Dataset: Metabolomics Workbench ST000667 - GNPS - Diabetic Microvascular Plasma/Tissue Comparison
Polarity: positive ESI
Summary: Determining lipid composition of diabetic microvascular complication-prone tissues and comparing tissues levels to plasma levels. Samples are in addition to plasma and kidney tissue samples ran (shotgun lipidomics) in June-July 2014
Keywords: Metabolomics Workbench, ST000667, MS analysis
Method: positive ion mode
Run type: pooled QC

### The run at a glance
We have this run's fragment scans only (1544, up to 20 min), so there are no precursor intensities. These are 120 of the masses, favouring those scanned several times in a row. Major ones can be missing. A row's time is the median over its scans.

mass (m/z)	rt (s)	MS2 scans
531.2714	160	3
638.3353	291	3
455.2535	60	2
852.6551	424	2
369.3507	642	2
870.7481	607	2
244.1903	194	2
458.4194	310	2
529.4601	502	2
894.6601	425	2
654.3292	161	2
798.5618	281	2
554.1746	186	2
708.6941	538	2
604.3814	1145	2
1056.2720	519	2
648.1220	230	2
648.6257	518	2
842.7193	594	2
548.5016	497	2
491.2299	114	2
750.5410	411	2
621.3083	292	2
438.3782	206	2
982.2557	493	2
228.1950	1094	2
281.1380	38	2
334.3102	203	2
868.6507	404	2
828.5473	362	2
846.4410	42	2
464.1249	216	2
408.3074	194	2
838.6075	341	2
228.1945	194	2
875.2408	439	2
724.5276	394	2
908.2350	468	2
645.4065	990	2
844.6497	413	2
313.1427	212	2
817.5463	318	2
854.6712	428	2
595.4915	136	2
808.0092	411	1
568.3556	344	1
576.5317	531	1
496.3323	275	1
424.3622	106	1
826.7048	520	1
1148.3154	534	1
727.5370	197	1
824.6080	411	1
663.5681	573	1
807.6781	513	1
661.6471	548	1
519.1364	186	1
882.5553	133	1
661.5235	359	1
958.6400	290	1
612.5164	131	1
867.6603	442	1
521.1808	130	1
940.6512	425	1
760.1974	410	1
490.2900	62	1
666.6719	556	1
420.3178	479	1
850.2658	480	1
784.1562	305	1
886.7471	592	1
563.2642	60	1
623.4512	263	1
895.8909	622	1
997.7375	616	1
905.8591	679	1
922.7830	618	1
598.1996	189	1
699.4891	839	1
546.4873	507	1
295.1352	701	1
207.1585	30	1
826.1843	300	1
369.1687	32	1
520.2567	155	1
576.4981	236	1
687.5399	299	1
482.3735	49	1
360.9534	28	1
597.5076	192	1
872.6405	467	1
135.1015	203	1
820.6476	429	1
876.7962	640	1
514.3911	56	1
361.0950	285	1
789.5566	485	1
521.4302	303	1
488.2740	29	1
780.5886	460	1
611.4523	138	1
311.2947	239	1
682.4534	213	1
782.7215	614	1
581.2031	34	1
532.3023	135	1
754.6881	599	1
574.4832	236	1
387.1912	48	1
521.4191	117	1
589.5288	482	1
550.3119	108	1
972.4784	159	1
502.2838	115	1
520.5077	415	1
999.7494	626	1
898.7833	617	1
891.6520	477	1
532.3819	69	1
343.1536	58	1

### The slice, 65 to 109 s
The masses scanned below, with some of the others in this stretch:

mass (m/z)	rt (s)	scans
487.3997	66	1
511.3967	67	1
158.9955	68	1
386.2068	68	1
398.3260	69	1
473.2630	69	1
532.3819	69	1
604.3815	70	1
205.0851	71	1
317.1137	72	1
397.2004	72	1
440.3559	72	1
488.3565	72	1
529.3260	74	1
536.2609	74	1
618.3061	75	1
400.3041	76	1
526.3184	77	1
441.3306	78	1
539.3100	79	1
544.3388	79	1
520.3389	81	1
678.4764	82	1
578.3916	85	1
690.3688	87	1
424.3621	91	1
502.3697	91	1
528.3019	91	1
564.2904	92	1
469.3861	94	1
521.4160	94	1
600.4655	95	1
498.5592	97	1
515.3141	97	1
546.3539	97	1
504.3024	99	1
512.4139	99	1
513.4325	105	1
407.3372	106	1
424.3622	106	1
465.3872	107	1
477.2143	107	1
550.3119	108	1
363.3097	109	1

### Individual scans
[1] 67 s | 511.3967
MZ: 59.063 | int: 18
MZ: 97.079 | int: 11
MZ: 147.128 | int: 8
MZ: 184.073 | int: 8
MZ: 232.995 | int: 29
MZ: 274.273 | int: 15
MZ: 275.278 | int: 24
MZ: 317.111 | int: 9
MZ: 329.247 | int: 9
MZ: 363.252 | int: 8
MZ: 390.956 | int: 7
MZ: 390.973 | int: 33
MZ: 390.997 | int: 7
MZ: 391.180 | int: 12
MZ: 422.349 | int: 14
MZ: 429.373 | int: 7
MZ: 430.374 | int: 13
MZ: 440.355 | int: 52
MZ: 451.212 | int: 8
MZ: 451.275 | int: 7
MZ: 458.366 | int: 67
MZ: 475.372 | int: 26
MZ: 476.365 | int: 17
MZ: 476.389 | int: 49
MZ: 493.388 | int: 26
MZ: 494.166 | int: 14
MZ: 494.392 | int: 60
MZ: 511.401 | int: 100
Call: Mass differences fit H2O to 493.388, H2O + NH3 to 476.365.

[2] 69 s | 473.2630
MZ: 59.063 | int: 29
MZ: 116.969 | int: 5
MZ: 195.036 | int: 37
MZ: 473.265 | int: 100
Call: Ion formula C22H43NaO7P+; adduct and structure open. Another ion of the same compound would help confirm this.

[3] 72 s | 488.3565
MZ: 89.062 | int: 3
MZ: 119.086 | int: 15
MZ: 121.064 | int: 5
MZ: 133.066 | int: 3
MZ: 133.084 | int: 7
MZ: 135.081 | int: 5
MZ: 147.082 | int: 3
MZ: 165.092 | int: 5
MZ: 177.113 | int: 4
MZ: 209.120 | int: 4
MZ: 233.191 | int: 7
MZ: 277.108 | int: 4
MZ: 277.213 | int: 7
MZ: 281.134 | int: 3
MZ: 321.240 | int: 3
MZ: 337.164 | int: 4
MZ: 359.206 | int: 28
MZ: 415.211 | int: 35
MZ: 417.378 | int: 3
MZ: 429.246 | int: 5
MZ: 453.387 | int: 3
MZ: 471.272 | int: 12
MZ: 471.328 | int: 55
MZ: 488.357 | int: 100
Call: Ion formula C26H50NO7+; adduct and structure open. This scan alone may not settle the call.

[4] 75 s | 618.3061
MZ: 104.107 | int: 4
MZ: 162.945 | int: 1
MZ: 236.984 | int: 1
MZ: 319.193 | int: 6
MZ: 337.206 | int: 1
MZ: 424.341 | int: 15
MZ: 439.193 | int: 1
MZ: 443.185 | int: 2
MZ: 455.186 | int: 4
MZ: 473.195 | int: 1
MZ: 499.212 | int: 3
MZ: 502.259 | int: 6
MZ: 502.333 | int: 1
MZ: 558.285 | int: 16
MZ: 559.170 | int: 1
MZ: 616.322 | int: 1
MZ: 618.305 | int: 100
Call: Mass differences fit C2H4O2 to 558.285. Fragments with one fitting formula: 104.107 C5H14NO+. Possible markers: 104.107 (choline).

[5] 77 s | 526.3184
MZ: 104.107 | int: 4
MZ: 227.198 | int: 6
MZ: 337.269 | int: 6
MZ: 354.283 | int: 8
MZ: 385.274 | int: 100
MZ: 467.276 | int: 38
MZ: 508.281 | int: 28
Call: Tentative composition C28H48NO6S+. This spectrum alone may not be enough to confirm it. Confidence 0.65.
Annotated peaks:
- m/z 354.283 C21H40NOS+ (C7H8O5 lost)
- m/z 385.274 C25H37O3+

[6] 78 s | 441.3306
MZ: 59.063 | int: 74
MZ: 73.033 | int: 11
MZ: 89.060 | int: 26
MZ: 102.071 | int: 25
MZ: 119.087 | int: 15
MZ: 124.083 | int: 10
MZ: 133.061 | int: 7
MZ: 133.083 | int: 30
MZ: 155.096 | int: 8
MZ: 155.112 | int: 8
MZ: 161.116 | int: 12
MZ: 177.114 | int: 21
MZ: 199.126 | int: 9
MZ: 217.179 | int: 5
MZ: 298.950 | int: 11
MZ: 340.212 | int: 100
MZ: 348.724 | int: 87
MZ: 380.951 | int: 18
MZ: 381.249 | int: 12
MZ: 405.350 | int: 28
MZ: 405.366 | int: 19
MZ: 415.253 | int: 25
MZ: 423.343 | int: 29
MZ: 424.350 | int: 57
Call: Tentative composition C24H45N2O5+. Another ion of the same compound would help confirm this.

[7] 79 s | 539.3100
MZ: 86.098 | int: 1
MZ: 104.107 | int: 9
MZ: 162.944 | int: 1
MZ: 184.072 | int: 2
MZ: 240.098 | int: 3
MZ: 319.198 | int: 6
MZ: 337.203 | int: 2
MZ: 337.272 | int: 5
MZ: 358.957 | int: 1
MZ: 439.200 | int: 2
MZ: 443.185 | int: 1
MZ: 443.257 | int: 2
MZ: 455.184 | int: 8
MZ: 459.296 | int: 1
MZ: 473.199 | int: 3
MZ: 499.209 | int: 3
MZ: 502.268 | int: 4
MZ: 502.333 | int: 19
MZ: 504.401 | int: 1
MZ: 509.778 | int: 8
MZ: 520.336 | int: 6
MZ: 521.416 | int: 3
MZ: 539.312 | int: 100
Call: Fragments with one fitting formula: 104.107 C5H14NO+, 86.098 C5H12N+. Possible markers: 104.107 (choline).

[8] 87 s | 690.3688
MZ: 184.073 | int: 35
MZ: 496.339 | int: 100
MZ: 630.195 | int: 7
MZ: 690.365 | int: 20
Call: Tentative formulas, best first: C30H62NO12P2+ 0.11.

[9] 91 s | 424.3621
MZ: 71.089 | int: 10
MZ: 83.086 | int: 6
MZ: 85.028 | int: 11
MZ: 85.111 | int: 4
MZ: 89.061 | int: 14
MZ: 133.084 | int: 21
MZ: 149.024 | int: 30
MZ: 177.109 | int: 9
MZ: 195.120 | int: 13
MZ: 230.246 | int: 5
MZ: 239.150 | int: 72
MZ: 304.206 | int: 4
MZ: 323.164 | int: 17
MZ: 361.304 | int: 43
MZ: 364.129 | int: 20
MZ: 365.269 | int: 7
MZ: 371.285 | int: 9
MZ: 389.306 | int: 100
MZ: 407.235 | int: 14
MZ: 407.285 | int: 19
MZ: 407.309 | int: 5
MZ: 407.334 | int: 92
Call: Tentative composition C22H50NO6+.

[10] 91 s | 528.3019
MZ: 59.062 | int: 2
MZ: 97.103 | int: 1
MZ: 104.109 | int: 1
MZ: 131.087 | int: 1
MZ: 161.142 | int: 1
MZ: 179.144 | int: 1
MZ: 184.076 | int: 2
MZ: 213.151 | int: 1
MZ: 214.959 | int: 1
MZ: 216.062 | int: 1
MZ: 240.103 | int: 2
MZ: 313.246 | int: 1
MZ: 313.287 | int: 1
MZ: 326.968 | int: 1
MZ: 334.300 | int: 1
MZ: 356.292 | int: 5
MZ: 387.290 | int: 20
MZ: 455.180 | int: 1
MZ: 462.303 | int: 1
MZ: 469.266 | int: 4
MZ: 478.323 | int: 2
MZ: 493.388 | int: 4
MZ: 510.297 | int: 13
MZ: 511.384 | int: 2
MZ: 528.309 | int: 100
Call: Tentative composition C27H47NO7P+. This scan alone may not settle the call. Confidence 0.89.
Annotated peaks:
- m/z 131.087 C10H11+
- m/z 179.144 C12H19O+
- m/z 184.076 C12H10NO+
- m/z 216.062 C5H15NO6P+
- m/z 240.103 C15H14NO2+
- m/z 387.290 C25H39O3+ (C2H8NO4P lost)
- m/z 462.303 C23H45NO6P+ (C4H2O lost)
- m/z 510.297 C27H45NO6P+ (H2O lost)
- m/z 528.309 C27H47NO7P+ precursor

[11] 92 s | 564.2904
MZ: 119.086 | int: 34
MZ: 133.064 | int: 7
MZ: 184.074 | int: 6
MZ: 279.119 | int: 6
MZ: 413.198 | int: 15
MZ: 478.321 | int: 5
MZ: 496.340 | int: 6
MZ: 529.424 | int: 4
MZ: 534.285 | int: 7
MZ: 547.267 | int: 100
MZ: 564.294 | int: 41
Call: Tentative composition C33H42NO7+. Confidence 0.57.
Annotated peaks:
- m/z 119.086 C9H11+
- m/z 279.119 C22H15+
- m/z 413.198 C24H29O6+ (C9H13NO lost)
- m/z 534.285 C32H40NO6+ (CH2O lost)
- m/z 547.267 C33H39O7+ (NH3 lost)
- m/z 564.294 C33H42NO7+ precursor

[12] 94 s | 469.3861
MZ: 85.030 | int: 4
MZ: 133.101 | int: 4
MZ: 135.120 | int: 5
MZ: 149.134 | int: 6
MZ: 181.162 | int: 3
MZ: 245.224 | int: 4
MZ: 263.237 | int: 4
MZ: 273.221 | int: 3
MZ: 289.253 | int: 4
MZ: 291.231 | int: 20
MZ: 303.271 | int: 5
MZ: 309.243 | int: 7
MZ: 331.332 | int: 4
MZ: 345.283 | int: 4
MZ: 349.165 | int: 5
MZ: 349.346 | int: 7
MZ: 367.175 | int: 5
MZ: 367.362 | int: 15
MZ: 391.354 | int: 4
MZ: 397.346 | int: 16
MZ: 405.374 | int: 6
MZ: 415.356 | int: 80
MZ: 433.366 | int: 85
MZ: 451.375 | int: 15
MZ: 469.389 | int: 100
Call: Likely formula C28H52O5 ([M+H]+, ion C28H53O5+). Confidence 0.86.
Annotated peaks:
- m/z 85.030 C4H5O2+
- m/z 133.101 C10H13+
- m/z 263.237 C18H31O+
- m/z 309.243 C19H33O3+ (C9H20O2 lost)
- m/z 349.346 C24H45O+ (C4H8O4 lost)
- m/z 397.346 C28H45O+
- m/z 405.374 C27H49O2+ (CH2O2 + H2O lost)
- m/z 415.356 C28H47O2+ (3 H2O lost)
- m/z 433.366 C28H49O3+ (2 H2O lost)
- m/z 469.389 C28H53O5+ precursor

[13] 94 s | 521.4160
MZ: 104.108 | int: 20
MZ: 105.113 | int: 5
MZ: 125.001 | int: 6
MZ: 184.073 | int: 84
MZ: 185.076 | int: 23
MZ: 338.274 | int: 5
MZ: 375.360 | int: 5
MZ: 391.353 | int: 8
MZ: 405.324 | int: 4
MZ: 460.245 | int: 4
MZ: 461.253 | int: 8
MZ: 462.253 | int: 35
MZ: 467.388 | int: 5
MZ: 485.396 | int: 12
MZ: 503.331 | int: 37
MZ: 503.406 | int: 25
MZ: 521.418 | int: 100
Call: Mass differences fit 2 H2O to 485.396. Fragments with one fitting formula: 104.108 C5H14NO+. Possible markers: 104.108 (choline).

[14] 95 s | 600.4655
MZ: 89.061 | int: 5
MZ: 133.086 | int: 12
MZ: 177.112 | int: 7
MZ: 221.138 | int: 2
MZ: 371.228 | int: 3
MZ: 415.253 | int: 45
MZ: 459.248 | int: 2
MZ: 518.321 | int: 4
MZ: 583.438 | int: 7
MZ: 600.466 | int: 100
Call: Tentatively Polidocanol, CCCCCCCCCCCCOCCOCCOCCOCCOCCOCCOCCOCCOCCO or a related isomer (C30H62O10, [M+NH4]+). Confidence 0.66. Class: Organooxygen compounds.
Annotated peaks:
- m/z 89.061 C4H9O2+
- m/z 133.086 C6H13O3+
- m/z 177.112 C8H17O4+
- m/z 221.138 C10H21O5+
- m/z 371.228 C16H35O9+
- m/z 415.253 C18H39O10+ (C12H27N lost)
- m/z 600.466 C30H66NO10+ precursor

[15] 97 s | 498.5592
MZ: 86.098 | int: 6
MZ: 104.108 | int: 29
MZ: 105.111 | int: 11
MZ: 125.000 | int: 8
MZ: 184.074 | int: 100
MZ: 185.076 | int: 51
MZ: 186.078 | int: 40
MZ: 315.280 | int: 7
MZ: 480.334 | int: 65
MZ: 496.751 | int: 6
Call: Fragments with one fitting formula: 104.108 C5H14NO+, 86.098 C5H12N+. Possible markers: 104.108 (choline).

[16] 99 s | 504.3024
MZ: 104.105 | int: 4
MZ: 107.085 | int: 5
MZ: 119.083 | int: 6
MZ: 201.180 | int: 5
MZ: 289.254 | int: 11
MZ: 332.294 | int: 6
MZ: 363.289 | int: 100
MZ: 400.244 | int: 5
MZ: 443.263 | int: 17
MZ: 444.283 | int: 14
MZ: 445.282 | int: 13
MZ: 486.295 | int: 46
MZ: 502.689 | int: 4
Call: Probably LPE 20:3, C25H46NO7P, as [M+H]+. Confidence 0.80.
Annotated peaks:
- m/z 107.085 C8H11+
- m/z 289.254 C20H33O+
- m/z 332.294 C22H38NO+ (C3H9O6P lost)
- m/z 363.289 C23H39O3+ (C2H8NO4P lost)
- m/z 486.295 C25H45NO6P+ (H2O lost)

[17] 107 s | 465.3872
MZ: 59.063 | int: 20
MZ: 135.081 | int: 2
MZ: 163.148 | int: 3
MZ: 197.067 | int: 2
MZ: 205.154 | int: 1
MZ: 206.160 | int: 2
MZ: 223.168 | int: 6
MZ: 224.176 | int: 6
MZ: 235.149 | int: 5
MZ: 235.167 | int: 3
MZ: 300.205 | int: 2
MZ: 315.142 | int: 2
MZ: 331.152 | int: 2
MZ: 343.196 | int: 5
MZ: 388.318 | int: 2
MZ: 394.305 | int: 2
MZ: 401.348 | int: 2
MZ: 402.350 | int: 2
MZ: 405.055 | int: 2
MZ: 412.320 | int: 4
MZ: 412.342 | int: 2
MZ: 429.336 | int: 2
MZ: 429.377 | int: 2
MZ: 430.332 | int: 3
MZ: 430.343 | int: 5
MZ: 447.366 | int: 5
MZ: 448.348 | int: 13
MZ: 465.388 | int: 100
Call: Ion formula C24H53N2O6+; adduct and structure open. Another ion of the same compound would help confirm this.

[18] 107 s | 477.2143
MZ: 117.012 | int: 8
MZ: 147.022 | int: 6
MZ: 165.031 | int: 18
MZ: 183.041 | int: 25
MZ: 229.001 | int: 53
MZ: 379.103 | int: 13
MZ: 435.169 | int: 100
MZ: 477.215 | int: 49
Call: Tentative composition C22H39O7P2+. Confidence 0.74. Class: Benzene and substituted derivatives.
Annotated peaks:
- m/z 165.031 C5H10O4P+
- m/z 229.001 C5H11O6P2+
- m/z 435.169 C19H33O7P2+ (C3H6 lost)
- m/z 477.215 C22H39O7P2+ precursor

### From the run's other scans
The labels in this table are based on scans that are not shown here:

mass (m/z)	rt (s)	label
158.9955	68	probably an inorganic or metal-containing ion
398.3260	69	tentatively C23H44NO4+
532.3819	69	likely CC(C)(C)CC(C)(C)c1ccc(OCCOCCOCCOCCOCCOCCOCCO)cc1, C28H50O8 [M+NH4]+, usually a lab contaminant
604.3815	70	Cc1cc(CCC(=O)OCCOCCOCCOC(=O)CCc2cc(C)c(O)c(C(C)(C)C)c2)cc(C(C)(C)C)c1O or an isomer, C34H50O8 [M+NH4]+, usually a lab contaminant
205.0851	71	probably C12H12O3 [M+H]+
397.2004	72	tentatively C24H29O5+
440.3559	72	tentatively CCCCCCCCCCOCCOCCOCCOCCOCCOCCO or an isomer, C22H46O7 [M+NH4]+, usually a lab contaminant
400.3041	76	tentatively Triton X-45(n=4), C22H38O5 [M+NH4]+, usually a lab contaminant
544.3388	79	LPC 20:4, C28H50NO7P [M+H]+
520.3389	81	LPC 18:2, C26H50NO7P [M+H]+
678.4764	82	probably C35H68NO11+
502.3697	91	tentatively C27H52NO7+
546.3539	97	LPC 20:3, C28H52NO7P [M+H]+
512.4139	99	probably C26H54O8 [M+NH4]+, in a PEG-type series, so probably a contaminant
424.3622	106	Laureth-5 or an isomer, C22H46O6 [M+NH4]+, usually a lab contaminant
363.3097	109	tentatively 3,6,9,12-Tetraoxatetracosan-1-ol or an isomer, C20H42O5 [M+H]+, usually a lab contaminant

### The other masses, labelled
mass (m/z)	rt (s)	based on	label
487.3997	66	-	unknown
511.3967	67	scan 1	unknown
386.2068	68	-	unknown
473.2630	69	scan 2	probably C22H43NaO7P+
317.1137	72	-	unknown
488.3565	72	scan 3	probably C26H50NO7+
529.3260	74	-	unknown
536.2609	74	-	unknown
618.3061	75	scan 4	unknown
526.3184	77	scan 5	tentatively C28H48NO6S+
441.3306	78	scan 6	tentatively C24H45N2O5+
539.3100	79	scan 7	unknown
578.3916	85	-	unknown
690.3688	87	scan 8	unknown
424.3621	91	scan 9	tentatively C22H50NO6+, in a PEG-type series, so probably a contaminant
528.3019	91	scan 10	tentatively C27H47NO7P+
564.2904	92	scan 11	tentatively C33H42NO7+
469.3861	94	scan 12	probably C28H52O5 [M+H]+
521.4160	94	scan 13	unknown
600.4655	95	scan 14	tentatively Polidocanol or an isomer, C30H62O10 [M+NH4]+, usually a lab contaminant
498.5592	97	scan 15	unknown
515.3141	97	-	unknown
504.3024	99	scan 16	likely LPE 20:3, C25H46NO7P [M+H]+
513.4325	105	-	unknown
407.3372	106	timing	probably [M+H]+ of the molecule that gives 424.3622 (Laureth-5 or an isomer), usually a lab contaminant
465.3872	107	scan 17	probably C24H53N2O6+
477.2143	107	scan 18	tentatively C22H39O7P2+
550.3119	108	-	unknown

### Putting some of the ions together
- At 106 s, 2 masses probably come from one molecule, Laureth-5 or an isomer (C22H46O6), usually a lab contaminant: 424.3622 [M+NH4]+ and 407.3372 [M+H]+.